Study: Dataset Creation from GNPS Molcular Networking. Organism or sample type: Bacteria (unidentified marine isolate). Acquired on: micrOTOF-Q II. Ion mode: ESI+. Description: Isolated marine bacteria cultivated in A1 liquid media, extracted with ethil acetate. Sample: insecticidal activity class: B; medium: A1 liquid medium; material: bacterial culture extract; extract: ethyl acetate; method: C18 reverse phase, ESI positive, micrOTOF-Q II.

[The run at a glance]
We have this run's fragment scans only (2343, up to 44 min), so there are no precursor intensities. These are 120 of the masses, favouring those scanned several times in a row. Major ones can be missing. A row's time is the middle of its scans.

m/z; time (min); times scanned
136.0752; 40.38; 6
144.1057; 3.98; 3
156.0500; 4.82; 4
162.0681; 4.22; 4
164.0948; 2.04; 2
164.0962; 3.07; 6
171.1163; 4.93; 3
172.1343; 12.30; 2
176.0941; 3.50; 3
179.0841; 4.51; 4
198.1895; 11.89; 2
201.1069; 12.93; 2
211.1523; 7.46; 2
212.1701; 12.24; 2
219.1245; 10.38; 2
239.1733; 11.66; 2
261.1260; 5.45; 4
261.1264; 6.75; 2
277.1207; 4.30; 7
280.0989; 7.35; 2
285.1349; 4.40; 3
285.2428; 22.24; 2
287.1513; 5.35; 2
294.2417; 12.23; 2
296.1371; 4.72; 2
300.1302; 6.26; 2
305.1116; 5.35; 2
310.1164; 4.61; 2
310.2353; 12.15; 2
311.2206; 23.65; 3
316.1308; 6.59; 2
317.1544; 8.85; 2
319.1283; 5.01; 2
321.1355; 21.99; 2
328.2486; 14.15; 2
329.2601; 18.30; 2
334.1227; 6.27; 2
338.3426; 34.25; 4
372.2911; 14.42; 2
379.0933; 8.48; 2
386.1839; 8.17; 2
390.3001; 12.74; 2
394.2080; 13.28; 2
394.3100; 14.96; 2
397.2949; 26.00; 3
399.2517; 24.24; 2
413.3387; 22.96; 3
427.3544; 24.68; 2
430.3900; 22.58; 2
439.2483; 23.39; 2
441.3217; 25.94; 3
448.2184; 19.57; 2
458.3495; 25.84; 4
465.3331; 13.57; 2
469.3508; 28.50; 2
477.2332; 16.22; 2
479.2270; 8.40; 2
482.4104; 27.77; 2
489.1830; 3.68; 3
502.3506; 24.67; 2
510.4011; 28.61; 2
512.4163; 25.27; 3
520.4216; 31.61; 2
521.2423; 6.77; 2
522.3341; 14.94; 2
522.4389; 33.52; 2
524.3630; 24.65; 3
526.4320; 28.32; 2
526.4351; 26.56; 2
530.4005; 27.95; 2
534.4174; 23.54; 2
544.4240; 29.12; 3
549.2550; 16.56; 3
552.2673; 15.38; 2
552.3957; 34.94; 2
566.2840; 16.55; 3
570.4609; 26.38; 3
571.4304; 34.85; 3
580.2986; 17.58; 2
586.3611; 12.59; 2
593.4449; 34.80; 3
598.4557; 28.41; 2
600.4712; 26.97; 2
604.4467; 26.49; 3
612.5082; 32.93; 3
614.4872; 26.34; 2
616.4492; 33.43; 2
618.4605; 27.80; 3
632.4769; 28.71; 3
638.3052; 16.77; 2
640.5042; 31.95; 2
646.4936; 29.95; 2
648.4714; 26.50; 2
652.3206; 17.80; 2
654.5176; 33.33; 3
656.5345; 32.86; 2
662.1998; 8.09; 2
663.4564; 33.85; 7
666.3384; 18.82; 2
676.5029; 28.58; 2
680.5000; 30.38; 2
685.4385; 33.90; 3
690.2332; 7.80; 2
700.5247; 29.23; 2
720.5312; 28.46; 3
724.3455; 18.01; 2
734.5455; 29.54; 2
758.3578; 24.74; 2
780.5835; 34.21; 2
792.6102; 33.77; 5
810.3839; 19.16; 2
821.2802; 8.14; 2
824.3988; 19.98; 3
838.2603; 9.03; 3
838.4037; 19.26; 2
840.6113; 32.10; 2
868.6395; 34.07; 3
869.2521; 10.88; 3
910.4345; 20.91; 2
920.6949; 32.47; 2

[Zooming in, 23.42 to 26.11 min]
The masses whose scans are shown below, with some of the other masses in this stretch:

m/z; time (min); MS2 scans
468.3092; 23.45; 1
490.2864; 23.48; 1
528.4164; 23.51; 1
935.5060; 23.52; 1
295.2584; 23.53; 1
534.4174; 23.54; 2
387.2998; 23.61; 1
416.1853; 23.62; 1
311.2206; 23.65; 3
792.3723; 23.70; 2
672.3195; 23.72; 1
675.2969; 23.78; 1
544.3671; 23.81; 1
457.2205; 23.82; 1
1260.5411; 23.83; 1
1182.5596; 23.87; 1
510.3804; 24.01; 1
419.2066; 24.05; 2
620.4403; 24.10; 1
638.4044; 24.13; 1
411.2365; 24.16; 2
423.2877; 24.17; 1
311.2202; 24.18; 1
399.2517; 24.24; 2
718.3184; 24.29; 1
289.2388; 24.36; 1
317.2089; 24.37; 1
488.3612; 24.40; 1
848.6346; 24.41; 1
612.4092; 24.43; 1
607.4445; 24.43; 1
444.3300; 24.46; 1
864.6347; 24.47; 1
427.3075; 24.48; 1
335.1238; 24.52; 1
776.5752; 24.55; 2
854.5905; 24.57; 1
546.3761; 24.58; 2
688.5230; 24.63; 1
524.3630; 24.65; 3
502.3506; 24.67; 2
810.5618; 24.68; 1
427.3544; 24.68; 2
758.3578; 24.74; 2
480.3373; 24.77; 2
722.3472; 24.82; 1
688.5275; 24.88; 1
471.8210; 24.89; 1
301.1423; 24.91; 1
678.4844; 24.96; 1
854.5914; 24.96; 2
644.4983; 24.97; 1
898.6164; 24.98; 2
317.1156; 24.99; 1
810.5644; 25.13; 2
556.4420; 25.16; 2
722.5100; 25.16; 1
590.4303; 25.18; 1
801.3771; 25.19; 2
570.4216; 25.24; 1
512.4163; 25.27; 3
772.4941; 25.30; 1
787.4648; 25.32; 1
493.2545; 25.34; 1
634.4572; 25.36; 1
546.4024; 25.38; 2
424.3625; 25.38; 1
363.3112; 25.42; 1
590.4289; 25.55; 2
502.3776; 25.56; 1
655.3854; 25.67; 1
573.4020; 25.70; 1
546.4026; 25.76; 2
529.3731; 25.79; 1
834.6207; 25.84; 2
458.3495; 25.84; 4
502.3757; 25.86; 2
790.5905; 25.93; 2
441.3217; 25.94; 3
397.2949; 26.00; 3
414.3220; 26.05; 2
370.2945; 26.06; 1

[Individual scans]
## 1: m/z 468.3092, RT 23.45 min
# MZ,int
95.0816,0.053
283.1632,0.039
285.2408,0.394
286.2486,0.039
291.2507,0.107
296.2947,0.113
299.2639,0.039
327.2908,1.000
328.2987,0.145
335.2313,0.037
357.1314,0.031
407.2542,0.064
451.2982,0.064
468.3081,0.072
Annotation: LPE 17:0, C22H46NO7P, [M+H]+; lysophosphatidylethanolamine by its class-specific fragments.
Annotated peaks:
  468.3081: precursor
  407.2542: C20H40O6P+ loss of C2H7NO
  327.2908: C20H39O3+ loss of C2H8NO4P
  296.2947: C19H38NO+ loss of C3H9O6P
  291.2507: C16H35O4+ loss of C6H12NO3P
  285.2408: C17H33O3+ loss of C5H14NO4P

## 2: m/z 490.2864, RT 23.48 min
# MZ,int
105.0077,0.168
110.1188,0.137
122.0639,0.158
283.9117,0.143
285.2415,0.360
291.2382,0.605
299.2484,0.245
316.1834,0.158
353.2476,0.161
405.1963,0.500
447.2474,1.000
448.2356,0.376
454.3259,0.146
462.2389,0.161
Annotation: Tentative composition C22H46NNaO7P+. Another ion of the same compound would help confirm this.
Annotated peaks:
  447.2474: C20H41NaO7P+ loss of C2H5N
  405.1963: C17H35NaO7P+ loss of C5H11N
  285.2415: C17H33O3+

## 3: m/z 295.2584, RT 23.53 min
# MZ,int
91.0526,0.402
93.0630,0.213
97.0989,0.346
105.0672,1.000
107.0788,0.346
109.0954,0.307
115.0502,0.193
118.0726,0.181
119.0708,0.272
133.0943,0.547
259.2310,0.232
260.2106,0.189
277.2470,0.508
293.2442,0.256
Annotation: Losses from the precursor: H2O to 277.2470. By mass alone: 97.0989 C7H13+.

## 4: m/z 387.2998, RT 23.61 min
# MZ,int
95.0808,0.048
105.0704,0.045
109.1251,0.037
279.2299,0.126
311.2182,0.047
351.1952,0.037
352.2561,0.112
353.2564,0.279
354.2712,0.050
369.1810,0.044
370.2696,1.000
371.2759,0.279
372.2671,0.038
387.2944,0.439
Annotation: Ranked ion formulas (unconfirmed): C24H39N2O2+, score 0.71; C19H39N4O4+, score 0.27. The first would be C24H38N2O2 as [M+H]+. If C24H39N2O2+: assigned product ions: 370.2696 C24H36NO2+, 353.2564 C23H33N2O+, 279.2299 C18H31O2+, 105.0704 C8H9+. Losses from the precursor: NH3 to 370.2696.

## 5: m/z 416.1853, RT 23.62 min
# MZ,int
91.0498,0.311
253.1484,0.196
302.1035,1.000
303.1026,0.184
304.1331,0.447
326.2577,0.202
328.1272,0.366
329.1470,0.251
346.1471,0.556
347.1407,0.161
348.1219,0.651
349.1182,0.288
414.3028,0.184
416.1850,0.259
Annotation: Ranked ion formulas (unconfirmed): C21H26N3O6+, score 0.09. Losses from the precursor: C5H8 to 348.1219.

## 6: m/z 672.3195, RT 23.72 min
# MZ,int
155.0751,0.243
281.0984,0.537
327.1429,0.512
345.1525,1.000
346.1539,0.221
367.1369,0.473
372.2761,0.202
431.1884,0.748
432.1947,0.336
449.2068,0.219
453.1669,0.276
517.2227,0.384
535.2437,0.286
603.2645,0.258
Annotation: Ranked ion formulas (unconfirmed): C39H46NO9+, score 0.12.

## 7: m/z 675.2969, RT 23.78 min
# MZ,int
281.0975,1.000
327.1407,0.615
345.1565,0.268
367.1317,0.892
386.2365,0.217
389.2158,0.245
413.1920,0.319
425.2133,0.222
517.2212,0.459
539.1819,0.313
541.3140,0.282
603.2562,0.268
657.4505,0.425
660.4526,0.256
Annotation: No annotation.

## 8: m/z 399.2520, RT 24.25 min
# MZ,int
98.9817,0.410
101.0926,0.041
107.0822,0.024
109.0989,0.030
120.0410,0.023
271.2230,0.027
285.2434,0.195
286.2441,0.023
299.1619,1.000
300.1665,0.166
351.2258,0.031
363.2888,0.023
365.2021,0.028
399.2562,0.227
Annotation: [M+H]+ of C18H39O7P; best candidate, uncertain: Tri(butoxyethyl)phosphate, CCCCOCCOP(=O)(OCCOCCCC)OCCOCCCC. Likely class: Organic phosphoric acids and derivatives.
Candidates for C18H39O7P [M+H]+, with the chance of each:
  Tri(butoxyethyl)phosphate, CCCCOCCOP(=O)(OCCOCCCC)OCCOCCCC 66%
  tris(1-propoxypropyl) phosphate, CCCOC(CC)OP(=O)(OC(CC)OCCC)OC(CC)OCCC 3%
  none of these 31%
Annotated peaks:
  299.1619: C12H28O6P+ loss of C6H12O
  285.2434: C17H33O3+

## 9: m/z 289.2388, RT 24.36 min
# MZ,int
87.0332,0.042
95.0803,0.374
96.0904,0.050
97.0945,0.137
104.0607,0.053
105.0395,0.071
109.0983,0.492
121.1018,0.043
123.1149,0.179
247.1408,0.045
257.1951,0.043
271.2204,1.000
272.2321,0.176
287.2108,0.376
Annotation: Tentative composition C16H33O4+. Much of the strong signal is not assigned to this ion.

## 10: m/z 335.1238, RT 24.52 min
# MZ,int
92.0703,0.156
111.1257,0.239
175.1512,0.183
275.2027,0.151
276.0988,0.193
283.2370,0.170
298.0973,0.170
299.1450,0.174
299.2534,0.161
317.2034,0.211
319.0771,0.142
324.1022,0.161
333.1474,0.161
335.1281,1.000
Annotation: Losses from the precursor: HCl to 299.1450. By mass alone: 92.0703 C3H10NO2+.

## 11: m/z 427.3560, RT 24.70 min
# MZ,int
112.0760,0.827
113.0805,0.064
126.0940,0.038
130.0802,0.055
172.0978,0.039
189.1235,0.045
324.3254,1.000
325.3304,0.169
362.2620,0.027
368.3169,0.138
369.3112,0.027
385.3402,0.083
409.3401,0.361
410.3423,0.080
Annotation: Tentative composition C24H47N2O4+. A better scan would help confirm this.
Annotated peaks:
  409.3401: C24H45N2O3+ loss of H2O
  385.3402: C22H45N2O3+ loss of C2H2O
  368.3169: C22H42NO3+ loss of C2H5NO
  324.3254: C21H42NO+ loss of C3H5NO3
  189.1235: C8H17N2O3+
  112.0760: C6H10NO+

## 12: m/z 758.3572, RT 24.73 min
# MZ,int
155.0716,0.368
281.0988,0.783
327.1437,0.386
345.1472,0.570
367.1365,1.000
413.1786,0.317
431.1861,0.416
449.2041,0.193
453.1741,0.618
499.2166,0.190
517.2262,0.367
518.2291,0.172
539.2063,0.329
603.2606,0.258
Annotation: Ranked ion formulas (unconfirmed): C36H56NO16+, score 0.18; C43H52NO11+, score 0.11.

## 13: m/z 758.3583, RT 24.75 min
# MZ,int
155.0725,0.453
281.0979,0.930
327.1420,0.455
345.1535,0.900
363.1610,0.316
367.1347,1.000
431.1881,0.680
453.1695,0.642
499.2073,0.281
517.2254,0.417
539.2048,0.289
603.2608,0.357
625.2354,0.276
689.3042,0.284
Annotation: Ranked ion formulas (unconfirmed): C36H56NO16+, score 0.21; C43H52NO11+, score 0.12.

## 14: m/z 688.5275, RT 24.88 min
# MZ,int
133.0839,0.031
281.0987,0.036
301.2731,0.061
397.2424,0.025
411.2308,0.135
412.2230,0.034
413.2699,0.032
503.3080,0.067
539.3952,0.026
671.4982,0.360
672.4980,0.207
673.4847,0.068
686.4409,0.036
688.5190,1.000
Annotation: Ranked ion formulas (unconfirmed): C40H70N3O6+, score 0.23. Losses from the precursor: NH3 to 671.4982.

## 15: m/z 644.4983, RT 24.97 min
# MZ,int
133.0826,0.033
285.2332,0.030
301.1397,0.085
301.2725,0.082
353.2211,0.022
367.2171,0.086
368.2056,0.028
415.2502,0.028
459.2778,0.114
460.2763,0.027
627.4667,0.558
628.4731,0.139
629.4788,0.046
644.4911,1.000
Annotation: Likely formula C32H66O11 ([M+NH4]+, ion C32H70NO11+).
Candidates for C32H66O11 [M+NH4]+, with the chance of each:
  CCCCCCCCCCCCOCCOCCOCCOCCOCCOCCOCCOCCOCCOCCO 29%
  none of these 71%
Annotated peaks:
  644.4911: precursor
  627.4667: C32H67O11+ loss of NH3
  460.2763: C19H42NO11+ loss of C13H28
  459.2778: C20H43O11+ loss of C12H27N
  415.2502: C18H39O10+
  301.2725: C18H37O3+

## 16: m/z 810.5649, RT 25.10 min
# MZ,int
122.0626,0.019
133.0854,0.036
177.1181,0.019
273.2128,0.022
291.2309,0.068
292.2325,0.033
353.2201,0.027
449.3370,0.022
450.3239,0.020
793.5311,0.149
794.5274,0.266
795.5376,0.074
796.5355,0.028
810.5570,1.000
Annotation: Tentative composition C41H80NO14+.
Annotated peaks:
  810.5570: precursor
  796.5355: C40H78NO14+ loss of CH2
  794.5274: C40H76NO14+ loss of CH4
  793.5311: C41H77O14+ loss of NH3
  291.2309: C19H31O2+
  133.0854: C6H13O3+

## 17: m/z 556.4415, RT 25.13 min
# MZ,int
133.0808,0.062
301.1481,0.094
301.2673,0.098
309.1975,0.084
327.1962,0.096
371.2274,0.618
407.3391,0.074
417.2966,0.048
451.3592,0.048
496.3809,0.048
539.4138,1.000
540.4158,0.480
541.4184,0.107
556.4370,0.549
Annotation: Tentatively Octaethylene glycol monododecyl ether, CCCCCCCCCCCCOCCOCCOCCOCCOCCOCCOCCOCCO or a related isomer (C28H58O9, [M+NH4]+). Likely class: Organooxygen compounds.
Candidates for C28H58O9 [M+NH4]+, with the chance of each:
  Octaethylene glycol monododecyl ether, CCCCCCCCCCCCOCCOCCOCCOCCOCCOCCOCCOCCO 38%
  none of these 62%
Annotated peaks:
  556.4370: precursor
  539.4138: C28H59O9+ loss of NH3
  496.3809: C25H54NO8+ loss of C3H8O
  451.3592: C24H51O7+ loss of C4H11NO2
  371.2274: C16H35O9+ loss of C12H27N
  327.1962: C14H31O8+
  301.1481: C11H25O9+

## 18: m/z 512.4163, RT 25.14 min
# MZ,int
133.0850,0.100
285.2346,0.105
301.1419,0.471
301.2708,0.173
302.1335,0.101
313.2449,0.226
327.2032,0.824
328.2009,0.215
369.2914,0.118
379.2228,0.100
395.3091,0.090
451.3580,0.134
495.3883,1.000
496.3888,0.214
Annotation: Tentatively Dodecylheptaglycol, CCCCCCCCCCCCOCCOCCOCCOCCOCCOCCOCCO or a related isomer (C26H54O8, [M+NH4]+). Likely class: Organooxygen compounds. A better scan would help confirm this.
Annotated peaks:
  495.3883: C26H55O8+ loss of NH3
  451.3580: C24H51O7+ loss of C2H7NO
  395.3091: C24H43O4+
  327.2032: C14H31O8+ loss of C12H27N
  133.0850: C6H13O3+

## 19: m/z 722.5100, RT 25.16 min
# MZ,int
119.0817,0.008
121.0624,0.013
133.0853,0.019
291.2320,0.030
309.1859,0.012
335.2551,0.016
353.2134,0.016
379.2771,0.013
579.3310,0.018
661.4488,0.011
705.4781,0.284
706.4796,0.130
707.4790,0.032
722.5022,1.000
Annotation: Likely formula C37H68O12 ([M+NH4]+, ion C37H72NO12+).
Candidates for C37H68O12 [M+NH4]+, with the chance of each:
  CCCCCCCCCc1ccc(OCCOCCOCCOCCOCCOCCOCCOCCOCCOCCOCCO)cc1 49%
  CCCCCCC(C)(C)c1ccc(OCCOCCOCCOCCOCCOCCOCCOCCOCCOCCOCCO)cc1 5%
  CCC(C)CCC(CC)c1ccc(OCCOCCOCCOCCOCCOCCOCCOCCOCCOCCOCCO)cc1 4%
  none of these 42%
Annotated peaks:
  722.5022: precursor
  705.4781: C37H69O12+ loss of NH3
  579.3310: C28H51O12+ loss of C9H21N
  335.2551: C21H35O3+
  291.2320: C19H31O2+
  133.0853: C6H13O3+
  121.0624: C8H9O+

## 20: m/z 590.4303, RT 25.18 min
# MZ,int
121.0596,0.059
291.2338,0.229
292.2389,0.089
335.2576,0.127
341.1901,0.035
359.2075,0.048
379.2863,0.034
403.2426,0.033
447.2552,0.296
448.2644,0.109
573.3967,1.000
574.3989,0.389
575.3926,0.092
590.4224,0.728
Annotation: Tentative composition C31H60NO9+.
Annotated peaks:
  590.4224: precursor
  573.3967: C31H57O9+ loss of NH3
  447.2552: C22H39O9+ loss of C9H21N
  359.2075: C18H31O7+
  291.2338: C19H31O2+

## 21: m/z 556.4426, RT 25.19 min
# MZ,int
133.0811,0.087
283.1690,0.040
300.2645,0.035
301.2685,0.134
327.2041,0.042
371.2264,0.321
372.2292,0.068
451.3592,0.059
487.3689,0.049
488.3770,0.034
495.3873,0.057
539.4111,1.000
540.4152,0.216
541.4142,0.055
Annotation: Tentatively Octaethylene glycol monododecyl ether, CCCCCCCCCCCCOCCOCCOCCOCCOCCOCCOCCOCCO or a related isomer (C28H58O9, [M+NH4]+). Likely class: Organooxygen compounds.
Candidates for C28H58O9 [M+NH4]+, with the chance of each:
  Octaethylene glycol monododecyl ether, CCCCCCCCCCCCOCCOCCOCCOCCOCCOCCOCCOCCO 39%
  none of these 61%
Annotated peaks:
  539.4111: C28H59O9+ loss of NH3
  495.3873: C26H55O8+ loss of C2H7NO
  451.3592: C24H51O7+ loss of C4H11NO2
  371.2264: C16H35O9+ loss of C12H27N

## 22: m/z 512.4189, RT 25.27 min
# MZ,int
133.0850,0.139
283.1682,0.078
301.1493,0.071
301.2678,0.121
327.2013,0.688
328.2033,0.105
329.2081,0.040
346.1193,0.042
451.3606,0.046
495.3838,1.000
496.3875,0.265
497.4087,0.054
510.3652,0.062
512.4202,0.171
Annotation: Tentatively Dodecylheptaglycol, CCCCCCCCCCCCOCCOCCOCCOCCOCCOCCOCCO or a related isomer (C26H54O8, [M+NH4]+). Likely class: Organooxygen compounds.
Candidates for C26H54O8 [M+NH4]+, with the chance of each:
  Dodecylheptaglycol, CCCCCCCCCCCCOCCOCCOCCOCCOCCOCCOCCO 34%
  none of these 66%
Annotated peaks:
  495.3838: C26H55O8+ loss of NH3
  451.3606: C24H51O7+ loss of C2H7NO
  327.2013: C14H31O8+ loss of C12H27N
  133.0850: C6H13O3+

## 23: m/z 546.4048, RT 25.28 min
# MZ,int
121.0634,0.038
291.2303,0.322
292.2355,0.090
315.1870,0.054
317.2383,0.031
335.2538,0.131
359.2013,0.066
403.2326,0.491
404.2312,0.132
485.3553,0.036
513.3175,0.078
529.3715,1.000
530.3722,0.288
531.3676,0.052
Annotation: Likely formula C29H52O8 ([M+NH4]+, ion C29H56NO8+).
Candidates for C29H52O8 [M+NH4]+, with the chance of each:
  CCCCCCC(C)(C)c1ccc(OCCOCCOCCOCCOCCOCCOCCO)cc1 8%
  CCCCCCCCCc1ccc(OCCOCCOCCOCCOCCOCCOCCO)cc1 5%
  none of these 87%
Annotated peaks:
  529.3715: C29H53O8+ loss of NH3
  403.2326: C20H35O8+ loss of C9H21N
  359.2013: C18H31O7+ loss of C11H25NO
  291.2303: C19H31O2+

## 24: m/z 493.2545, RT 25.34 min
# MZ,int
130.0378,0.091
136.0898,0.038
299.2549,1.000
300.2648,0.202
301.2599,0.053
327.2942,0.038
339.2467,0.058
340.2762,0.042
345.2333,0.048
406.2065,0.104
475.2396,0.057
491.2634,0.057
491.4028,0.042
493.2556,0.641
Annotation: Tentative composition C21H43NaO9P+. Likely class: Glycerophospholipids.
Annotated peaks:
  493.2556: precursor
  475.2396: C21H41NaO8P+ loss of H2O
  299.2549: C18H35O3+ loss of C3H8NaO6P

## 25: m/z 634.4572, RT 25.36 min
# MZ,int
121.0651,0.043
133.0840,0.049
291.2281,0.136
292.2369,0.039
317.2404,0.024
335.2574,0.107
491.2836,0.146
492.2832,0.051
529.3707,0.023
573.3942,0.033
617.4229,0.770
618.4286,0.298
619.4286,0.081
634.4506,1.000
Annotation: [M+NH4]+ of C33H60O10; best candidate, uncertain: Nonoxynol-9, CCCCCCCCCc1ccc(OCCOCCOCCOCCOCCOCCOCCOCCOCCO)cc1.
Candidates for C33H60O10 [M+NH4]+, with the chance of each:
  Nonoxynol-9, CCCCCCCCCc1ccc(OCCOCCOCCOCCOCCOCCOCCOCCOCCO)cc1 53%
  CCC(C)CCC(CC)c1ccc(OCCOCCOCCOCCOCCOCCOCCOCCOCCO)cc1 8%
  CCC(C)CC(C)(CC)c1ccc(OCCOCCOCCOCCOCCOCCOCCOCCOCCO)cc1 7%
  CCCCCCC(C)(C)c1ccc(OCCOCCOCCOCCOCCOCCOCCOCCOCCO)cc1 3%
  none of these 29%
Annotated peaks:
  634.4506: precursor
  617.4229: C33H61O10+ loss of NH3
  573.3942: C31H57O9+ loss of C2H7NO
  492.2832: C23H42NO10+ loss of C10H22
  491.2836: C24H43O10+ loss of C9H21N
  335.2574: C21H35O3+
  291.2281: C19H31O2+
  133.0840: C6H13O3+
  121.0651: C8H9O+

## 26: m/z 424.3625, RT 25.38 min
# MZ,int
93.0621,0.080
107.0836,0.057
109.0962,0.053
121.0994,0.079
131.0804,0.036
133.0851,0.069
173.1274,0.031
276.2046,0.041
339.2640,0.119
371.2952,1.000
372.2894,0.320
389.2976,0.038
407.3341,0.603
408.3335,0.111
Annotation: Tentative composition C22H50NO6+. This spectrum alone may not be enough to confirm it.

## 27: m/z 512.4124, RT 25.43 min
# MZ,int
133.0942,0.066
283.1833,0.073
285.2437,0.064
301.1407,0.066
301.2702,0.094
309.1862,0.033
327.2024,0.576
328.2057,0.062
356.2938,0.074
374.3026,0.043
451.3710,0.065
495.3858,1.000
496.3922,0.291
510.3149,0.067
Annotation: Likely formula C26H54O8 ([M+NH4]+, ion C26H58NO8+). A better scan would help confirm this.
Candidates for C26H54O8 [M+NH4]+, with the chance of each:
  Dodecylheptaglycol, CCCCCCCCCCCCOCCOCCOCCOCCOCCOCCOCCO 42%
  none of these 58%
Annotated peaks:
  495.3858: C26H55O8+ loss of NH3
  327.2024: C14H31O8+ loss of C12H27N

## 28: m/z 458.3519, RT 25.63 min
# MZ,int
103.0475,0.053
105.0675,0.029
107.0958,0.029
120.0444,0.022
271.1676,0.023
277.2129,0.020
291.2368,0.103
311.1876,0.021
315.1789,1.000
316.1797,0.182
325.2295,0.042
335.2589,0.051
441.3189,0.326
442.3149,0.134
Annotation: Tentatively CCCCCCC(C)(C)c1ccc(OCCOCCOCCOCCOCCO)cc1 or a related isomer (C25H44O6, [M+NH4]+). Likely class: Benzene and substituted derivatives.
Candidates for C25H44O6 [M+NH4]+, with the chance of each:
  CCCCCCC(C)(C)c1ccc(OCCOCCOCCOCCOCCO)cc1 42%
  CCCCCCCCCc1ccc(OCCOCCOCCOCCOCCO)cc1 6%
  CCCCCC(C)(CC)c1ccc(OCCOCCOCCOCCOCCO)cc1 4%
  none of these 48%
Annotated peaks:
  442.3149: C24H44NO6+ loss of CH4
  441.3189: C25H45O6+ loss of NH3
  315.1789: C16H27O6+ loss of C9H21N

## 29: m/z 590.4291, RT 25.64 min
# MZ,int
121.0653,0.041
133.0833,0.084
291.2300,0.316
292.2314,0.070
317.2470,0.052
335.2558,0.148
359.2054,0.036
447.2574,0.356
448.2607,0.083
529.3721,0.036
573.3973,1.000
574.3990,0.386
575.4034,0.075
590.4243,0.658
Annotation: Tentative composition C31H60NO9+.
Annotated peaks:
  590.4243: precursor
  573.3973: C31H57O9+ loss of NH3
  447.2574: C22H39O9+ loss of C9H21N
  317.2470: C21H33O2+
  291.2300: C19H31O2+
  121.0653: C8H9O+

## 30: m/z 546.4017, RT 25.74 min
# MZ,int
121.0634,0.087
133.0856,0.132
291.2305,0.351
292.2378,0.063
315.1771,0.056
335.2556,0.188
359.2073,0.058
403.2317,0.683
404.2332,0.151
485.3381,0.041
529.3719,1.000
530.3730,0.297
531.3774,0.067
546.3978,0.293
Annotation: Likely formula C29H52O8 ([M+NH4]+, ion C29H56NO8+). Likely class: Benzene and substituted derivatives.
Candidates for C29H52O8 [M+NH4]+, with the chance of each:
  CCCCCCC(C)(C)c1ccc(OCCOCCOCCOCCOCCOCCOCCO)cc1 8%
  CCCCCCCCCc1ccc(OCCOCCOCCOCCOCCOCCOCCO)cc1 5%
  none of these 87%
Annotated peaks:
  546.3978: precursor
  529.3719: C29H53O8+ loss of NH3
  403.2317: C20H35O8+ loss of C9H21N
  359.2073: C18H31O7+ loss of C11H25NO
  315.1771: C16H27O6+
  291.2305: C19H31O2+
  121.0634: C8H9O+

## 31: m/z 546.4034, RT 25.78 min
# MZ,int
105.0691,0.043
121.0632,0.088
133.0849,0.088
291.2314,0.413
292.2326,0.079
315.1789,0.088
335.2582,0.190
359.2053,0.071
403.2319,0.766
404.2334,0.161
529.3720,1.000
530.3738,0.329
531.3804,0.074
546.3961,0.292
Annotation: Likely formula C29H52O8 ([M+NH4]+, ion C29H56NO8+). Likely class: Benzene and substituted derivatives.
Candidates for C29H52O8 [M+NH4]+, with the chance of each:
  CCCCCCC(C)(C)c1ccc(OCCOCCOCCOCCOCCOCCOCCO)cc1 8%
  CCCCCCCCCc1ccc(OCCOCCOCCOCCOCCOCCOCCO)cc1 5%
  none of these 87%
Annotated peaks:
  546.3961: precursor
  529.3720: C29H53O8+ loss of NH3
  403.2319: C20H35O8+ loss of C9H21N
  359.2053: C18H31O7+ loss of C11H25NO
  315.1789: C16H27O6+
  291.2314: C19H31O2+
  121.0632: C8H9O+
  105.0691: C8H9+

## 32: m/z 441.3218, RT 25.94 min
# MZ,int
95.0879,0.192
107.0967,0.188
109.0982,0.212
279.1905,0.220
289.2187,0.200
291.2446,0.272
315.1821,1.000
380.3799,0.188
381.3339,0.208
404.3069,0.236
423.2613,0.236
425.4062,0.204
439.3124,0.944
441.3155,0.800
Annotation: Tentative composition C25H45O6+. Another ion of the same compound would help confirm this. Much of the strong signal is not assigned to this ion.

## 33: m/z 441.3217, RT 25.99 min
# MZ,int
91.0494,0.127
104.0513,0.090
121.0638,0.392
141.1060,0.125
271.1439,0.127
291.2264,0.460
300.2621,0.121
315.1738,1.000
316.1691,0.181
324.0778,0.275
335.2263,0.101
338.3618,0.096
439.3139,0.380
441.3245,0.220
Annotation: Tentative composition C25H45O6+. Another ion of the same compound would help confirm this. Much of the strong signal is not assigned to this ion.

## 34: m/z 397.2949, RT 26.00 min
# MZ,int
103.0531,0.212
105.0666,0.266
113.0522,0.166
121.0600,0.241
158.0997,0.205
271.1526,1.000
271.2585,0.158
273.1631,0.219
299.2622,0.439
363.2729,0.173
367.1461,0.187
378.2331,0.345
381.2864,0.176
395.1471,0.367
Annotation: The ion is C23H41O5+. Another ion of the same compound would help confirm this.

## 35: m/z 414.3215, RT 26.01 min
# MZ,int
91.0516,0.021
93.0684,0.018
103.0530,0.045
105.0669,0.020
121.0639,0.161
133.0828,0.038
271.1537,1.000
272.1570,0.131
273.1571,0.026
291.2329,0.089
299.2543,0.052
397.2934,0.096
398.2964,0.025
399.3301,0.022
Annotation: Tentatively CCCCCCC(C)(C)c1ccc(OCCOCCOCCOCCO)cc1 or a related isomer (C23H40O5, [M+NH4]+).
Candidates for C23H40O5 [M+NH4]+, with the chance of each:
  CCCCCCC(C)(C)c1ccc(OCCOCCOCCOCCO)cc1 41%
  none of these 59%
Annotated peaks:
  397.2934: C23H41O5+ loss of NH3
  299.2543: C18H35O3+ loss of C5H9NO2
  271.1537: C14H23O5+ loss of C9H21N
  121.0639: C8H9O+
  103.0530: C8H7+

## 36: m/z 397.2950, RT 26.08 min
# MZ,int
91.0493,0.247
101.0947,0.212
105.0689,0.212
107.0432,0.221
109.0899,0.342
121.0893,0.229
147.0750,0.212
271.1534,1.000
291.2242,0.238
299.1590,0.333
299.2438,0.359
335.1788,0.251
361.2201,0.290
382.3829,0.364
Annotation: Comes out with scan 35, and the two masses fit one molecule, C23H40O5, as [M+NH4]+ there and [M+H]+ here. So this ion is probably C23H41O5+.

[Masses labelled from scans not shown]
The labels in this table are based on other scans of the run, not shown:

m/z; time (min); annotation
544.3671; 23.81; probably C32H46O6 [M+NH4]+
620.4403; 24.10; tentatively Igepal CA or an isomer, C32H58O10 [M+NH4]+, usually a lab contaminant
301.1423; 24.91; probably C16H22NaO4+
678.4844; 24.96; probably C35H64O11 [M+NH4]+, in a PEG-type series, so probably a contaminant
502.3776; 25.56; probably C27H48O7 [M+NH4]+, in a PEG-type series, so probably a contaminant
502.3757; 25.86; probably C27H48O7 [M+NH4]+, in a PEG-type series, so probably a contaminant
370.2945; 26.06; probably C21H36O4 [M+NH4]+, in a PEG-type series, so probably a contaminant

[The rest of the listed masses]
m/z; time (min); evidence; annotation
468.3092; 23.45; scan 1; LPE 17:0, C22H46NO7P [M+H]+
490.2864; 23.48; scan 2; tentatively C22H46NNaO7P+
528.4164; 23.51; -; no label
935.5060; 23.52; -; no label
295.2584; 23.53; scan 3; no label
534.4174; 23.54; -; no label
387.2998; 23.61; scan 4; no label
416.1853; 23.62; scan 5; no label
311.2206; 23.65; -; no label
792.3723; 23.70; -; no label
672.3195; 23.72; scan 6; no label
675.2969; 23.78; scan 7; no label
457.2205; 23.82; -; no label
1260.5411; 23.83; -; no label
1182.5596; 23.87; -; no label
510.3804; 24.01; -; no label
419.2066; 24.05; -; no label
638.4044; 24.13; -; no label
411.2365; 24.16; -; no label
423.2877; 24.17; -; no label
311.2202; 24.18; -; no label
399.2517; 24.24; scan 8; tentatively Tri(butoxyethyl)phosphate, C18H39O7P [M+H]+, usually a lab contaminant
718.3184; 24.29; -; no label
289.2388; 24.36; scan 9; tentatively C16H33O4+ (the spectrum may be mixed)
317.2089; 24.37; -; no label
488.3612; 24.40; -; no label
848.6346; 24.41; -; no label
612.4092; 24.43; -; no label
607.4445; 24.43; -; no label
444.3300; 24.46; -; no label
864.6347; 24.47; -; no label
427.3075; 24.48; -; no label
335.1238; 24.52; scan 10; no label
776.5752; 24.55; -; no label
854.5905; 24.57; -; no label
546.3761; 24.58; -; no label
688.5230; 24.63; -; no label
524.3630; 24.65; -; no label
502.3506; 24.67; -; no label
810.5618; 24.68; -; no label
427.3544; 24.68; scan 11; tentatively C24H47N2O4+
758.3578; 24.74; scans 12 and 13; no label
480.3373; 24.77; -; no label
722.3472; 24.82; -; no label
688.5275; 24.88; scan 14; no label
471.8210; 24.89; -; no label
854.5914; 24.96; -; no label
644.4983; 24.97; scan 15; probably C32H66O11 [M+NH4]+
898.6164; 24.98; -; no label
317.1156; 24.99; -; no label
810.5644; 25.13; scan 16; tentatively C41H80NO14+
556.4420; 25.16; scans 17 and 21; tentatively Octaethylene glycol monododecyl ether or an isomer, C28H58O9 [M+NH4]+, usually a lab contaminant
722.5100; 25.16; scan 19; probably C37H68O12 [M+NH4]+, in a PEG-type series, so probably a contaminant
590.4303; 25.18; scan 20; tentatively C31H60NO9+, in a PEG-type series, so probably a contaminant
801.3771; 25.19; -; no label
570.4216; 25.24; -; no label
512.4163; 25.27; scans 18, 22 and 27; tentatively Dodecylheptaglycol or an isomer, C26H54O8 [M+NH4]+, usually a lab contaminant
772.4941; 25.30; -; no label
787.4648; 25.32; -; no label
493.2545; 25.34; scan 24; tentatively C21H43NaO9P+
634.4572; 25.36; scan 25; tentatively Nonoxynol-9, C33H60O10 [M+NH4]+, usually a lab contaminant
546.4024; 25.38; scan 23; probably C29H52O8 [M+NH4]+, in a PEG-type series, so probably a contaminant
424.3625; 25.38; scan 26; tentatively C22H50NO6+
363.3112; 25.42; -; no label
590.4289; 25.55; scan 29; tentatively C31H60NO9+, in a PEG-type series, so probably a contaminant
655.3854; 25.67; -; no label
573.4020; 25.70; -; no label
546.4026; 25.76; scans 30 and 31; probably C29H52O8 [M+NH4]+, in a PEG-type series, so probably a contaminant
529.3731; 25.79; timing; probably [M+H]+ of the molecule that gives 546.4026 (C29H52O8), in a PEG-type series, so probably a contaminant
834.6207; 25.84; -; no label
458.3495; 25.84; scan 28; tentatively CCCCCCC(C)(C)c1ccc(OCCOCCOCCOCCOCCO)cc1 or an isomer, C25H44O6 [M+NH4]+, usually a lab contaminant
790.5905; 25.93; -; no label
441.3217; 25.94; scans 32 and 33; tentatively C25H45O6+ (the spectrum may be mixed)
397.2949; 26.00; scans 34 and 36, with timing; probably [M+H]+ of the molecule that gives 414.3220 (tentatively CCCCCCC(C)(C)c1ccc(OCCOCCOCCOCCO)cc1 or an isomer), usually a lab contaminant
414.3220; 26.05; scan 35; tentatively CCCCCCC(C)(C)c1ccc(OCCOCCOCCOCCO)cc1 or an isomer, C23H40O5 [M+NH4]+, usually a lab contaminant

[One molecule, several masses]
- At 25.76 min, 2 masses probably come from one molecule, C29H52O8, in a PEG-type series, so probably a contaminant: 546.4026 [M+NH4]+ and 529.3731 [M+H]+.
- At 26.05 min, 2 masses probably come from one molecule, tentatively CCCCCCC(C)(C)c1ccc(OCCOCCOCCOCCO)cc1 or an isomer (C23H40O5), usually a lab contaminant: 414.3220 [M+NH4]+ and 397.2949 [M+H]+.